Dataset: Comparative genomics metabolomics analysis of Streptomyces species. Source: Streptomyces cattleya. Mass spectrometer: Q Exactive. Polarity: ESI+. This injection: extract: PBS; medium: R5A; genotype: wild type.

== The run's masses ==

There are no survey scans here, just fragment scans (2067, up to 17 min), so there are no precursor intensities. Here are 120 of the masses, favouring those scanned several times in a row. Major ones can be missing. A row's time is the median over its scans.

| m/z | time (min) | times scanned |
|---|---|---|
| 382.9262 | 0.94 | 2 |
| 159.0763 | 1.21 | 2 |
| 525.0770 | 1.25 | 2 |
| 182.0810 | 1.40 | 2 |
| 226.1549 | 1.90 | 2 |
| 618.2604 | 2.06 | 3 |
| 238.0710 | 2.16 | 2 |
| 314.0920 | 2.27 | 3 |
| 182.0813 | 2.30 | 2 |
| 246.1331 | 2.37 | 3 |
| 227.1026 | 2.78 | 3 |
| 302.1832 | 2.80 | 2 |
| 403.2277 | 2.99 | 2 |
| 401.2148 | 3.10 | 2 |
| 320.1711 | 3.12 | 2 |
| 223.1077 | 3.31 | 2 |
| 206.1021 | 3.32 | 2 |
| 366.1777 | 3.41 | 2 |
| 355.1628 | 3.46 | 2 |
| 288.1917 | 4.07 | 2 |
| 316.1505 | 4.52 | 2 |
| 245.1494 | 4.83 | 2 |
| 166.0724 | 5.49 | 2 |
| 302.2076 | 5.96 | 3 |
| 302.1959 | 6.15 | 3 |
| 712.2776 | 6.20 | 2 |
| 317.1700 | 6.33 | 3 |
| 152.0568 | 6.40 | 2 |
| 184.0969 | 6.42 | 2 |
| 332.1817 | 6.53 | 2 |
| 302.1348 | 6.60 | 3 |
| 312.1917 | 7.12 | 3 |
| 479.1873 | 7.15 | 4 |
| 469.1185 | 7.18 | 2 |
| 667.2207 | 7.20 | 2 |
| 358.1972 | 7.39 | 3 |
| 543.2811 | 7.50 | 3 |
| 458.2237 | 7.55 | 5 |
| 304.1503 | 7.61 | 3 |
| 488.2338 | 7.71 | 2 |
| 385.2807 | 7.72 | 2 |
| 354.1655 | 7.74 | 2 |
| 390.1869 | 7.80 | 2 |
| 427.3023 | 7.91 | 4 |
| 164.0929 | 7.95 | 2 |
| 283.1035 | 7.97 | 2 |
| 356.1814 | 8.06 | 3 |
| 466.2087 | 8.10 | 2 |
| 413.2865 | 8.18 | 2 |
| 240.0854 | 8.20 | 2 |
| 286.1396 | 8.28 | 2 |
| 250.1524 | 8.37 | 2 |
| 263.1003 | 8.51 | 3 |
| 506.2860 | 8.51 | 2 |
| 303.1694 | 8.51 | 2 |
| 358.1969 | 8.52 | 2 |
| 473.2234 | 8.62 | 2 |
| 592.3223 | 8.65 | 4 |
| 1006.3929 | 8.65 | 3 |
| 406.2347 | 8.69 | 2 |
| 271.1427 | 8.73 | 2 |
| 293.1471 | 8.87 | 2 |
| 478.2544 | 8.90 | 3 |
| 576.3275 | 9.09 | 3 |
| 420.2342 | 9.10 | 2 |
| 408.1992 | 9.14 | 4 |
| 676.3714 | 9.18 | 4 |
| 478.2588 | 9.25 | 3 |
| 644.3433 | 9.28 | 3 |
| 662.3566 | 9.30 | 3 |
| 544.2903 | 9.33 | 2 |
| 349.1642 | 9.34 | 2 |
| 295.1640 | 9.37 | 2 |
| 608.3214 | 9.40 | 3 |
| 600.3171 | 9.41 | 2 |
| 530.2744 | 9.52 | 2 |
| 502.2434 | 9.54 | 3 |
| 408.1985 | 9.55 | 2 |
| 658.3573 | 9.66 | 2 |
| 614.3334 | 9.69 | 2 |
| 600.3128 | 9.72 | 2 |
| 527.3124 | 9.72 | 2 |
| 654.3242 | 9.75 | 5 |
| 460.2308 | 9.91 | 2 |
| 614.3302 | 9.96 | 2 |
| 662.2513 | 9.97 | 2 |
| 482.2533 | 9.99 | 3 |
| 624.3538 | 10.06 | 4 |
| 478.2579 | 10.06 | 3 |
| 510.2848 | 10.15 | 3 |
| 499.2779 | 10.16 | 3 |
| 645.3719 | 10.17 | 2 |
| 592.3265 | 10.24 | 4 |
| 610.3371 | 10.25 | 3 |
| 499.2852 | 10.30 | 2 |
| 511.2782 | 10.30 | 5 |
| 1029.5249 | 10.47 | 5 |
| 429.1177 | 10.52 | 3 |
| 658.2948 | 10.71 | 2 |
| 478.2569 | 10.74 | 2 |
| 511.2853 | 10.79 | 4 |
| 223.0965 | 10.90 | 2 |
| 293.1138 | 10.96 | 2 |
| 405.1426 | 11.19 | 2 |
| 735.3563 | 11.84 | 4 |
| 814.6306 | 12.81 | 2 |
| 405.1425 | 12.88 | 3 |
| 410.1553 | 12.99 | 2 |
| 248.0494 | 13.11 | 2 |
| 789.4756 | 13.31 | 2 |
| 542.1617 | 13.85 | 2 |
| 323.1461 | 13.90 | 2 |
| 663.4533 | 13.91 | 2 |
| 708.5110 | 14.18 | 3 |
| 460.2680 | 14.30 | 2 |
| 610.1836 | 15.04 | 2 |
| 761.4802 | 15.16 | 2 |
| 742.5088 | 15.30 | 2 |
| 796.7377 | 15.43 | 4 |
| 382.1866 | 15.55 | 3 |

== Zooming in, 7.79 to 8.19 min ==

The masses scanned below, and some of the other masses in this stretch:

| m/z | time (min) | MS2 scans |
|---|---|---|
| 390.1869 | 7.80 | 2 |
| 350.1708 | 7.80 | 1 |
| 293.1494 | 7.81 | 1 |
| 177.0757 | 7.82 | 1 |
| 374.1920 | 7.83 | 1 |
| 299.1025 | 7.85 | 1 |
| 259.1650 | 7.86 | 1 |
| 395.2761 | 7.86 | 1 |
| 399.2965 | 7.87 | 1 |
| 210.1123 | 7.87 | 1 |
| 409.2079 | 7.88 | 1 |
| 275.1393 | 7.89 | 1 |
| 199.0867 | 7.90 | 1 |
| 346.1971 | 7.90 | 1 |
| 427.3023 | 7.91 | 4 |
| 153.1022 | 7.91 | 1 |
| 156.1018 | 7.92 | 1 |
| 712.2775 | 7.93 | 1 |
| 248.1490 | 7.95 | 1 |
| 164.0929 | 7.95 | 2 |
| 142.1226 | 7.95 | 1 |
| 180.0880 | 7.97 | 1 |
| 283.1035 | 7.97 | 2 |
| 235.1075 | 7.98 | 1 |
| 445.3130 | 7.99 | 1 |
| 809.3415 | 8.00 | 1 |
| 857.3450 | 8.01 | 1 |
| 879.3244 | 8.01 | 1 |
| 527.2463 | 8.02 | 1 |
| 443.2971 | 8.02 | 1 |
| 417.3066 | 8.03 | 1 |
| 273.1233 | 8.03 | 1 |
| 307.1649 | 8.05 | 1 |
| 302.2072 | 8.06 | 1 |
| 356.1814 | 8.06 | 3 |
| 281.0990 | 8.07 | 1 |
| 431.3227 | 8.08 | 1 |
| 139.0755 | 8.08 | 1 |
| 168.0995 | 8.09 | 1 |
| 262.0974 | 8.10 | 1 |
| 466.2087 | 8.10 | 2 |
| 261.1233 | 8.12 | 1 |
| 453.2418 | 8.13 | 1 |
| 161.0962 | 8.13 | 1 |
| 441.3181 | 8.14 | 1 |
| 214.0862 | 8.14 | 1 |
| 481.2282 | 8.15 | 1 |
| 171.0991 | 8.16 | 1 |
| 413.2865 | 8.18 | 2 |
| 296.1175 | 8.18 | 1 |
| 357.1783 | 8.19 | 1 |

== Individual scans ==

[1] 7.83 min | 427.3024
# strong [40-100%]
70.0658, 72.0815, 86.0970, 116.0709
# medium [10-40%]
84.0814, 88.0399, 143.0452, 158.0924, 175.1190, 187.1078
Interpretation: [M+H]+ of C20H38N6O4; a weak lead is leupeptin, CC(=O)NC(CC(C)C)C(=O)NC(CC(C)C)C(=O)NC(C=O)CCCNC(=N)N or something close to it. (p = 0.61) Likely class: Carboxylic acids and derivatives. A better scan would help confirm this.

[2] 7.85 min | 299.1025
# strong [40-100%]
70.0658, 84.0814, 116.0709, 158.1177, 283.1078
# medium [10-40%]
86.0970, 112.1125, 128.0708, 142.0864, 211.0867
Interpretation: Tentative composition C16H15N2O4+. Another ion of the same compound would help confirm this.

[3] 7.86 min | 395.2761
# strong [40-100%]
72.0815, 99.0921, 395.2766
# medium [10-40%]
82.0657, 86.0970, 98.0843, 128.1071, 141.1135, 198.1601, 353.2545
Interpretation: Fragments with one fitting formula: 141.1135 C6H13N4+, 128.1071 C7H14NO+, 99.0921 C5H11N2+, 86.0970 C5H12N+, 72.0815 C4H10N+. Possible markers: 86.0970 (leucine or isoleucine immonium). Tentative formulas, best first: C19H35N6O3+, score 0.15.

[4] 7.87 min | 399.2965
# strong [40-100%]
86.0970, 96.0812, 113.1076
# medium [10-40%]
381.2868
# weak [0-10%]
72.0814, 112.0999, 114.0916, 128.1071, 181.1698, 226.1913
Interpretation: Losses from the precursor: H2O to 381.2868. Assigned product ions: 381.2868 C20H37N4O3+, 113.1076 C6H13N2+, 96.0812 C6H10N+, 86.0970 C5H12N+. [M+H]+ of C20H38N4O4; a weak lead is CC(=O)NC(CC(C)C)C(=O)NC(CC(C)C)C(=O)NC(C=O)CCCCN or something close to it. (p = 0.51). Likely class: Carboxylic acids and derivatives.
Candidates for C20H38N4O4 [M+H]+, with the chance of each:
- CC(=O)NC(CC(C)C)C(=O)NC(CC(C)C)C(=O)NC(C=O)CCCCN (36%)
- CCC(C)C(NC(=O)C(CC(C)C)NC(C)=O)C(=O)NC(C=O)CCCCN (4%)
- not listed (60%)

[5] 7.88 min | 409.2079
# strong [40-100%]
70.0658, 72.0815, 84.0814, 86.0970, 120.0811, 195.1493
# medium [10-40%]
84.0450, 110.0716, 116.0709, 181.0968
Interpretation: Ion C19H29N4O6+, likely [M+H]+ of C19H28N4O6; structure open. A better scan would help confirm this. (p = 0.85)

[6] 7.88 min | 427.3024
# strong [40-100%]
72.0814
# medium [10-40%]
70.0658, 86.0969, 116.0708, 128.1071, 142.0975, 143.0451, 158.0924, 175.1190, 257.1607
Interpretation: [M+H]+ of C20H38N6O4; a weak lead is leupeptin, CC(=O)NC(CC(C)C)C(=O)NC(CC(C)C)C(=O)NC(C=O)CCCNC(=N)N or something close to it. (p = 0.61) Likely class: Carboxylic acids and derivatives. A better scan would help confirm this.

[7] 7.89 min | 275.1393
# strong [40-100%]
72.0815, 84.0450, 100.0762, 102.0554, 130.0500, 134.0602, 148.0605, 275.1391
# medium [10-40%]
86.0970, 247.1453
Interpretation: Losses from the precursor: CO to 247.1453. Fragments with one fitting formula: 130.0500 C5H8NO3+, 102.0554 C4H8NO2+, 100.0762 C5H10NO+, 84.0450 C4H6NO+, 72.0815 C4H10N+. Possible markers: 84.0450 (glutamate or glutamine fragment).

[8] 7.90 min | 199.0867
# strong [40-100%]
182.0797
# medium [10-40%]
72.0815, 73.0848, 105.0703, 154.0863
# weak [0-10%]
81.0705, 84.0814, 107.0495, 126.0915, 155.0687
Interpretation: Ion formula C12H11N2O+; adduct and structure open. A better scan would help confirm this. Some main peaks are unassigned, so the spectrum may be mixed.

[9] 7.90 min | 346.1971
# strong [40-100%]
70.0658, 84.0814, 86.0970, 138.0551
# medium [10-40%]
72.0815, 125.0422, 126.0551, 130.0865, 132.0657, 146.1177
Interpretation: Assigned ions: 138.0551 C7H8NO2+, 86.0970 C5H12N+, 84.0814 C5H10N+. Tentative composition C15H28N3O6+. (p = 0.60).
Candidates for C15H27N3O6 [M+H]+, with the chance of each:
- Leu-Asp-Val, CC(C)CC(N)C(=O)NC(CC(=O)O)C(=O)NC(C(=O)O)C(C)C (5%)
- Val-Asp-Ile, CCC(C)C(NC(=O)C(CC(=O)O)NC(=O)C(N)C(C)C)C(=O)O (4%)
- Ile-Asp-Val, CCC(C)C(N)C(=O)NC(CC(=O)O)C(=O)NC(C(=O)O)C(C)C (3%)
- not listed (88%)

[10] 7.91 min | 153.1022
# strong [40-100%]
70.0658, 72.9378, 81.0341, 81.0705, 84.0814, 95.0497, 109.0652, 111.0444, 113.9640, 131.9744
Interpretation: Assigned product ions: 109.0652 C7H9O+, 81.0705 C6H9+, 81.0341 C5H5O+, 70.0658 C4H8N+. Tentative composition C8H13N2O+. (p = 0.85)

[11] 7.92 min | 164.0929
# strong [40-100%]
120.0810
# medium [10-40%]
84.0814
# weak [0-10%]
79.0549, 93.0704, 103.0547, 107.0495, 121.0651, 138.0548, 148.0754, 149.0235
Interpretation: Fragments with one fitting formula: 120.0810 C8H10N+, 107.0495 C7H7O+, 103.0547 C8H7+, 84.0814 C5H10N+. Possible markers: 120.0810 (phenylalanine immonium), 84.0814 (lysine or pipecolate immonium).

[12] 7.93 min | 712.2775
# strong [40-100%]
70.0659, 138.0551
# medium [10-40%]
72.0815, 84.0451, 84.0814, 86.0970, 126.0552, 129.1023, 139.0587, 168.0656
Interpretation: Peaks explained: 168.0656 C8H10NO3+, 138.0551 C7H8NO2+, 86.0970 C5H12N+, 84.0814 C5H10N+, 72.0815 C4H10N+, 70.0659 C4H8N+. Tentative composition C28H46N3O18+. (p = 0.77)

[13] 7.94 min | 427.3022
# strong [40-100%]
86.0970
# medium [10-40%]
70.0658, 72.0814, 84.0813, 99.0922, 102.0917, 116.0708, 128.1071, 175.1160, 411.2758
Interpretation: Peaks explained: 86.0970 C5H12N+, 72.0814 C4H10N+, 70.0658 C4H8N+. Ion C20H39N6O4+, likely [M+H]+ of C20H38N6O4; structure open. (p = 0.87). Likely class: Carboxylic acids and derivatives.
Candidates for C20H38N6O4 [M+H]+, with the chance of each:
- leupeptin, CC(=O)NC(CC(C)C)C(=O)NC(CC(C)C)C(=O)NC(C=O)CCCNC(=N)N (13%)
- not listed (87%)

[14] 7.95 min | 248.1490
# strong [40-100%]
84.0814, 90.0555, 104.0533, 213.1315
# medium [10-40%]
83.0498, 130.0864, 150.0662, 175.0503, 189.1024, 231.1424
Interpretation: Fragments with one fitting formula: 130.0864 C6H12NO2+, 90.0555 C3H8NO2+, 84.0814 C5H10N+, 83.0498 C5H7O+. Possible markers: 84.0814 (lysine or pipecolate immonium).

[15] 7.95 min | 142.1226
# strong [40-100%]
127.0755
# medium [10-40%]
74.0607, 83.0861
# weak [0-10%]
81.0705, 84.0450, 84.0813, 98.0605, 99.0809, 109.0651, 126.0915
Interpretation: Losses from the precursor: C5H8 to 74.0607. Peaks explained: 126.0915 C7H12NO+, 84.0450 C4H6NO+, 83.0861 C6H11+, 74.0607 C3H8NO+. Ion C8H16NO+, likely [M+H]+ of C8H15NO; structure open. Some main peaks are unassigned, so the spectrum may be mixed.

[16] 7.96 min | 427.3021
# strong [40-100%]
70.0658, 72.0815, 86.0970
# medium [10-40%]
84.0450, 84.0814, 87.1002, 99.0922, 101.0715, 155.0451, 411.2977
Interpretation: Fragment formulas: 99.0922 C5H11N2+, 86.0970 C5H12N+, 72.0815 C4H10N+, 70.0658 C4H8N+. Ion C20H39N6O4+, likely [M+H]+ of C20H38N6O4; structure open. (p = 0.84). Likely class: Carboxylic acids and derivatives.
Candidates for C20H38N6O4 [M+H]+, with the chance of each:
- leupeptin, CC(=O)NC(CC(C)C)C(=O)NC(CC(C)C)C(=O)NC(C=O)CCCNC(=N)N (13%)
- not listed (87%)

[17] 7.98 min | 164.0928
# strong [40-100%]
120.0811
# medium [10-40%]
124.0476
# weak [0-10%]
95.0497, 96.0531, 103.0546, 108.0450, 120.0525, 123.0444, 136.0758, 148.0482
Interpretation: Fragments with one fitting formula: 136.0758 C8H10NO+, 120.0811 C8H10N+, 103.0546 C8H7+. Possible markers: 120.0811 (phenylalanine immonium).

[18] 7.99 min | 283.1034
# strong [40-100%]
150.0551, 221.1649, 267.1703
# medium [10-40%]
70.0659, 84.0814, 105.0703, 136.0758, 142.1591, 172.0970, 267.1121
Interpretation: Ion formula C11H15N4O5+; adduct and structure open. (p = 0.97) Likely class: Carboxylic acids and derivatives. A better scan would help confirm this.

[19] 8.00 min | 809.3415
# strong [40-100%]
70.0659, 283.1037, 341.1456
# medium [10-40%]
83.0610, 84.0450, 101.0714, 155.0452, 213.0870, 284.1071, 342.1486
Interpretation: Fragments with one fitting formula: 155.0452 C6H7N2O3+, 101.0714 C4H9N2O+, 84.0450 C4H6NO+, 83.0610 C4H7N2+. Possible markers: 84.0450 (glutamate or glutamine fragment).

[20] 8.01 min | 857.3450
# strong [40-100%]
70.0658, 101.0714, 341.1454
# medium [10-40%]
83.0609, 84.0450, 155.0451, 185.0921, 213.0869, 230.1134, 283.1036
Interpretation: Fragments with one fitting formula: 155.0451 C6H7N2O3+, 101.0714 C4H9N2O+, 84.0450 C4H6NO+, 83.0609 C4H7N2+, 70.0658 C4H8N+. Possible markers: 84.0450 (glutamate or glutamine fragment), 70.0658 (proline immonium).

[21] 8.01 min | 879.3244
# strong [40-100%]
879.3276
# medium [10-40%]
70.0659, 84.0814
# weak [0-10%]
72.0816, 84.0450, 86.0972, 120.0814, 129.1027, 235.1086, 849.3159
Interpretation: Losses from the precursor: CH2O to 849.3159. Fragments with one fitting formula: 129.1027 C6H13N2O+, 120.0814 C8H10N+, 86.0972 C5H12N+, 84.0814 C5H10N+, 84.0450 C4H6NO+. Possible markers: 120.0814 (phenylalanine immonium), 86.0972 (leucine or isoleucine immonium), 84.0814 (lysine or pipecolate immonium).

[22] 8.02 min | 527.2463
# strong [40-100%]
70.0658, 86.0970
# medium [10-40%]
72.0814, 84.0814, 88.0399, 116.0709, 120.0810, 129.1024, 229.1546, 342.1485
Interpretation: Fragments with one fitting formula: 116.0709 C5H10NO2+, 86.0970 C5H12N+, 84.0814 C5H10N+, 72.0814 C4H10N+, 70.0658 C4H8N+. Possible markers: 86.0970 (leucine or isoleucine immonium), 84.0814 (lysine or pipecolate immonium), 70.0658 (proline immonium).

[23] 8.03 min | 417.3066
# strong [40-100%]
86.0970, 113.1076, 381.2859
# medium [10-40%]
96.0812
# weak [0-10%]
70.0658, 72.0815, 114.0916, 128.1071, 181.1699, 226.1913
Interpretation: Losses from the precursor: 2 H2O to 381.2859. Tentative formulas, best first: C20H41N4O5+, score 0.65. The first would be C20H40N4O5 as [M+H]+. Under C20H41N4O5+: assigned ions: 381.2859 C20H37N4O3+, 113.1076 C6H13N2+, 96.0812 C6H10N+, 86.0970 C5H12N+.

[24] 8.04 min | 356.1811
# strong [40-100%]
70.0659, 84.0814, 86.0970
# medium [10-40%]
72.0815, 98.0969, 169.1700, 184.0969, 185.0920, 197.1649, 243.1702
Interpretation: Fragments with one fitting formula: 169.1700 C10H21N2+, 98.0969 C6H12N+, 86.0970 C5H12N+, 84.0814 C5H10N+, 72.0815 C4H10N+. Possible markers: 86.0970 (leucine or isoleucine immonium), 84.0814 (lysine or pipecolate immonium).

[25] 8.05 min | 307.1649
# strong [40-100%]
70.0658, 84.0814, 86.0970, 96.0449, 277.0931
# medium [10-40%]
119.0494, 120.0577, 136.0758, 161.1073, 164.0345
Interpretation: Losses from the precursor: C6H10O4 to 161.1073. Tentative composition C16H23N2O4+. This spectrum alone may not be enough to confirm it. (p = 0.62)

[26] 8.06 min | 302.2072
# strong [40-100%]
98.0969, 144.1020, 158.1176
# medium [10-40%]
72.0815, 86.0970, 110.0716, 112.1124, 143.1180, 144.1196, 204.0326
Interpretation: Fragments: 158.1176 C8H16NO2+, 144.1020 C7H14NO2+. Ion C14H28N3O4+, likely [M+H]+ of C14H27N3O4; structure open. (p = 0.84)

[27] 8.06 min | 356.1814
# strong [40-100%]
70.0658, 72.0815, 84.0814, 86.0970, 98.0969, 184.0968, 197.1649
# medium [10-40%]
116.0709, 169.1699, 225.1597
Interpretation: Tentative formulas, best first: C16H26N3O6+, score 0.76. The first would be C16H25N3O6 as [M+H]+. Under C16H26N3O6+: fragments: 197.1649 C11H21N2O+, 184.0968 C9H14NO3+, 98.0969 C6H12N+, 86.0970 C5H12N+, 84.0814 C5H10N+, 70.0658 C4H8N+.

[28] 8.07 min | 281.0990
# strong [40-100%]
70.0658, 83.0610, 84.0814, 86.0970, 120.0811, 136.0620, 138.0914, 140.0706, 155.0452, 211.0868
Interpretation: Tentative composition C10H21N2O3S2+. This spectrum alone may not be enough to confirm it. (p = 0.73).
Candidates for C10H20N2O3S2 [M+H]+, with the chance of each:
- H-met-met-oh, CSCCC(N)C(=O)NC(CCSC)C(=O)O (47%)
- not listed (53%)

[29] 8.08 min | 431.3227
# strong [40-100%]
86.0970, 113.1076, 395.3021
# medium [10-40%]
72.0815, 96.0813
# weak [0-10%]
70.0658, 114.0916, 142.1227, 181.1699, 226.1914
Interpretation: Losses from the precursor: 2 H2O to 395.3021. Assigned ions: 395.3021 C21H39N4O3+, 113.1076 C6H13N2+, 96.0813 C6H10N+, 86.0970 C5H12N+. Tentative composition C21H43N4O5+. (p = 0.84)

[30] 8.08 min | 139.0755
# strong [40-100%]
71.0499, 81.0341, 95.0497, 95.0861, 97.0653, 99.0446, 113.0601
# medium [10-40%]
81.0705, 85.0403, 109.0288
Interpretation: Losses from the precursor: C2H2O to 97.0653, CO2 to 95.0861. Fragments with one fitting formula: 113.0601 C6H9O2+, 99.0446 C5H7O2+, 95.0497 C6H7O+, 81.0341 C5H5O+, 71.0499 C4H7O+.

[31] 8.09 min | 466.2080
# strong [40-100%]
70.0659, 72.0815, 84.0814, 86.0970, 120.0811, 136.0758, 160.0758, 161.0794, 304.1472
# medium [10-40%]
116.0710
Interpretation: Fragments with one fitting formula: 136.0758 C8H10NO+, 120.0811 C8H10N+, 116.0710 C5H10NO2+, 86.0970 C5H12N+, 84.0814 C5H10N+. Possible markers: 136.0758 (tyrosine immonium), 120.0811 (phenylalanine immonium), 86.0970 (leucine or isoleucine immonium).

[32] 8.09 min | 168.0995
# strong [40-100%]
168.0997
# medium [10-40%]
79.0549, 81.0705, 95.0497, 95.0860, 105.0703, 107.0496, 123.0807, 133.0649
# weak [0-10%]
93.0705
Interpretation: Ion formula C7H15NNaO2+; adduct and structure open. Another ion of the same compound would help confirm this.

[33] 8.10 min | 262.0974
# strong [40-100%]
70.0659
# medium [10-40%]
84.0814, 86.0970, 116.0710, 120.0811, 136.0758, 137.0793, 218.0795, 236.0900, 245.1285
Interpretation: Fragments with one fitting formula: 136.0758 C8H10NO+, 120.0811 C8H10N+, 116.0710 C5H10NO2+, 86.0970 C5H12N+, 84.0814 C5H10N+. Possible markers: 136.0758 (tyrosine immonium), 120.0811 (phenylalanine immonium), 86.0970 (leucine or isoleucine immonium).

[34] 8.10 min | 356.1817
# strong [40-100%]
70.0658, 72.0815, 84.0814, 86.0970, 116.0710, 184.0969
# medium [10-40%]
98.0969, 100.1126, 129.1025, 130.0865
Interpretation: Tentative formulas, best first: C16H26N3O6+, score 0.76. The first would be C16H25N3O6 as [M+H]+. Under C16H26N3O6+: fragments: 116.0710 C5H10NO2+, 86.0970 C5H12N+, 84.0814 C5H10N+, 70.0658 C4H8N+.

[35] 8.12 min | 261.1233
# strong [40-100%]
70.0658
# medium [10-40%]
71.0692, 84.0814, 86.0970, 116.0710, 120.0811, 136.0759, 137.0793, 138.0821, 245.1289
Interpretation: Fragment formulas: 86.0970 C5H12N+, 70.0658 C4H8N+. Likely cyclo(tyrosyl-prolyl), O=C1NC(Cc2ccc(O)cc2)C(=O)N2CCCC12 or a close isomer (C14H16N2O3, [M+H]+). (p = 0.78) Likely class: Carboxylic acids and derivatives.

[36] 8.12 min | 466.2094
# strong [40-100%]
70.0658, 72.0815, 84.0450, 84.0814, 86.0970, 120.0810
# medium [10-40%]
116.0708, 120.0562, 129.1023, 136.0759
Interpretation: Fragments with one fitting formula: 120.0810 C8H10N+, 86.0970 C5H12N+, 84.0814 C5H10N+, 72.0815 C4H10N+, 70.0658 C4H8N+. Possible markers: 120.0810 (phenylalanine immonium), 86.0970 (leucine or isoleucine immonium), 84.0814 (lysine or pipecolate immonium).

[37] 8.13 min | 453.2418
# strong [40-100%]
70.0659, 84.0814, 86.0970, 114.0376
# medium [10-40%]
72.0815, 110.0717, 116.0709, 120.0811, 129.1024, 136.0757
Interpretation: Fragments with one fitting formula: 120.0811 C8H10N+, 116.0709 C5H10NO2+, 86.0970 C5H12N+, 84.0814 C5H10N+, 72.0815 C4H10N+. Possible markers: 120.0811 (phenylalanine immonium), 86.0970 (leucine or isoleucine immonium), 84.0814 (lysine or pipecolate immonium).

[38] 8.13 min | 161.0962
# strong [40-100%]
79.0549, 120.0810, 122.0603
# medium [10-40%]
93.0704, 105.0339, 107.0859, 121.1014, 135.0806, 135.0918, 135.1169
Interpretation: Losses from the precursor: C4H8 to 105.0339. Fragments with one fitting formula: 135.0806 C9H11O+, 120.0810 C8H10N+, 107.0859 C8H11+, 93.0704 C7H9+, 79.0549 C6H7+. Possible markers: 120.0810 (phenylalanine immonium).

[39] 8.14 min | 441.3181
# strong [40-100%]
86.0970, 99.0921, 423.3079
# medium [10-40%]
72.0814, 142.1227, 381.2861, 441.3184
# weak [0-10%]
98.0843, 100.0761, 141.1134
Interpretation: Losses from the precursor: H2O to 423.3079. Assigned product ions: 423.3079 C21H39N6O3+, 86.0970 C5H12N+. Likely Leupeptin Pr-LL, CCC(=O)NC(CC(C)C)C(=O)NC(CC(C)C)C(=O)NC(C=O)CCCNC(=N)N or a close isomer (C21H40N6O4, [M+H]+). (p = 0.85) Likely class: Carboxylic acids and derivatives.

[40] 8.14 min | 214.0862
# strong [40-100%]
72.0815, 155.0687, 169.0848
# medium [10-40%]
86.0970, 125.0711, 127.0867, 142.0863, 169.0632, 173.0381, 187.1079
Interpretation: Tentative composition C13H12NO2+. Some main peaks are unassigned, so the spectrum may be mixed.

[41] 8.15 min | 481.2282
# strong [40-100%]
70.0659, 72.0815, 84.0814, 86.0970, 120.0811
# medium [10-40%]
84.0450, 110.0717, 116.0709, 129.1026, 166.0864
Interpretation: Ion C22H33N4O8+, likely [M+H]+ of C22H32N4O8; structure open. A better scan would help confirm this. (p = 0.78)

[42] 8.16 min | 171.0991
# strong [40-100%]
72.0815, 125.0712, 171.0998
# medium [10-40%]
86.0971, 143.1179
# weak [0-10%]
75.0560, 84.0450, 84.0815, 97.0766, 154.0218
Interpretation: Fragments with one fitting formula: 125.0712 C6H9N2O+, 97.0766 C5H9N2+.

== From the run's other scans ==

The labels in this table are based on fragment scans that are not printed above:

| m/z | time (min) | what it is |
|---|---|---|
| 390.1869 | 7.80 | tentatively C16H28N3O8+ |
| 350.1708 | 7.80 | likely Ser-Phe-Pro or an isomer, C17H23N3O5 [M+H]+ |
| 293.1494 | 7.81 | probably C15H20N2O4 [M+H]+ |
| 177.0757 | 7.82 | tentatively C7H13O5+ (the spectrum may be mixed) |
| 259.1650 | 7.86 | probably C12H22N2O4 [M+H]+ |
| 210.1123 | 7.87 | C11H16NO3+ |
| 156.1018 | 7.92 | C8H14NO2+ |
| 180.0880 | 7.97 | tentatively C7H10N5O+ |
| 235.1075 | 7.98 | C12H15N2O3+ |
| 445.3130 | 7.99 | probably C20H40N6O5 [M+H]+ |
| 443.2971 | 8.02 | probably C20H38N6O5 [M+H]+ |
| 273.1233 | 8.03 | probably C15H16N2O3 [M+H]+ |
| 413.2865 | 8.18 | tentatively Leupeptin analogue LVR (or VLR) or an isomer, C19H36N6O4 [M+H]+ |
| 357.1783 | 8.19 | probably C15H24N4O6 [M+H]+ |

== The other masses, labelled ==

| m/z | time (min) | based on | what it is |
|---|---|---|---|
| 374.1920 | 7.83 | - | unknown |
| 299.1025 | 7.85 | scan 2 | tentatively C16H15N2O4+ |
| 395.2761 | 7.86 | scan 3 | unknown |
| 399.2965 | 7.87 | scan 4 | tentatively CC(=O)NC(CC(C)C)C(=O)NC(CC(C)C)C(=O)NC(C=O)CCCCN or an isomer, C20H38N4O4 [M+H]+ |
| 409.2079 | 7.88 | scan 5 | probably C19H28N4O6 [M+H]+ |
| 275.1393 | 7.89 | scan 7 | unknown |
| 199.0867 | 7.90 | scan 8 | probably C12H11N2O+ (the spectrum may be mixed) |
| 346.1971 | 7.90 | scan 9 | tentatively C15H28N3O6+ |
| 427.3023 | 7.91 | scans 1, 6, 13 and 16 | tentatively leupeptin or an isomer, C20H38N6O4 [M+H]+ |
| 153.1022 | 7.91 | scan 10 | tentatively C8H13N2O+ |
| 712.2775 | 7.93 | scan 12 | tentatively C28H46N3O18+ |
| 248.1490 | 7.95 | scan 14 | unknown |
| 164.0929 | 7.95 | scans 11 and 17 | unknown |
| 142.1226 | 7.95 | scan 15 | probably C8H15NO [M+H]+ (the spectrum may be mixed) |
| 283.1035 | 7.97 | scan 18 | probably C11H15N4O5+ |
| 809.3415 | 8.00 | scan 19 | unknown |
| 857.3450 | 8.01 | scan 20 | unknown |
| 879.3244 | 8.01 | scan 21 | unknown |
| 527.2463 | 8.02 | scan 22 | unknown |
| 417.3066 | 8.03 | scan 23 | unknown |
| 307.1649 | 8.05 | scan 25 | tentatively C16H23N2O4+ |
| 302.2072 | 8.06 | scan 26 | probably C14H27N3O4 [M+H]+ |
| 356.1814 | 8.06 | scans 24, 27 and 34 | unknown |
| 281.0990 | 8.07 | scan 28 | tentatively C10H21N2O3S2+ |
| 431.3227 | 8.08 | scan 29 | tentatively C21H43N4O5+ |
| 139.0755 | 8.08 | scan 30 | unknown |
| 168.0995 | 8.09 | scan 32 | probably C7H15NNaO2+ |
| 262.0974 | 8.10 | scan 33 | unknown |
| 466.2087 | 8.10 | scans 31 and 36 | unknown |
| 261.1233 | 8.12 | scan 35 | likely cyclo(tyrosyl-prolyl) or an isomer, C14H16N2O3 [M+H]+ |
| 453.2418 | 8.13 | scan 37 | unknown |
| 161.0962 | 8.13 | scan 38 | unknown |
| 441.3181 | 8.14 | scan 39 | likely Leupeptin Pr-LL or an isomer, C21H40N6O4 [M+H]+, usually a lab contaminant |
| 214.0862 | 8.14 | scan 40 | tentatively C13H12NO2+ (the spectrum may be mixed) |
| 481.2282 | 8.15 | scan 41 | probably C22H32N4O8 [M+H]+ |
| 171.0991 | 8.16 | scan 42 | unknown |
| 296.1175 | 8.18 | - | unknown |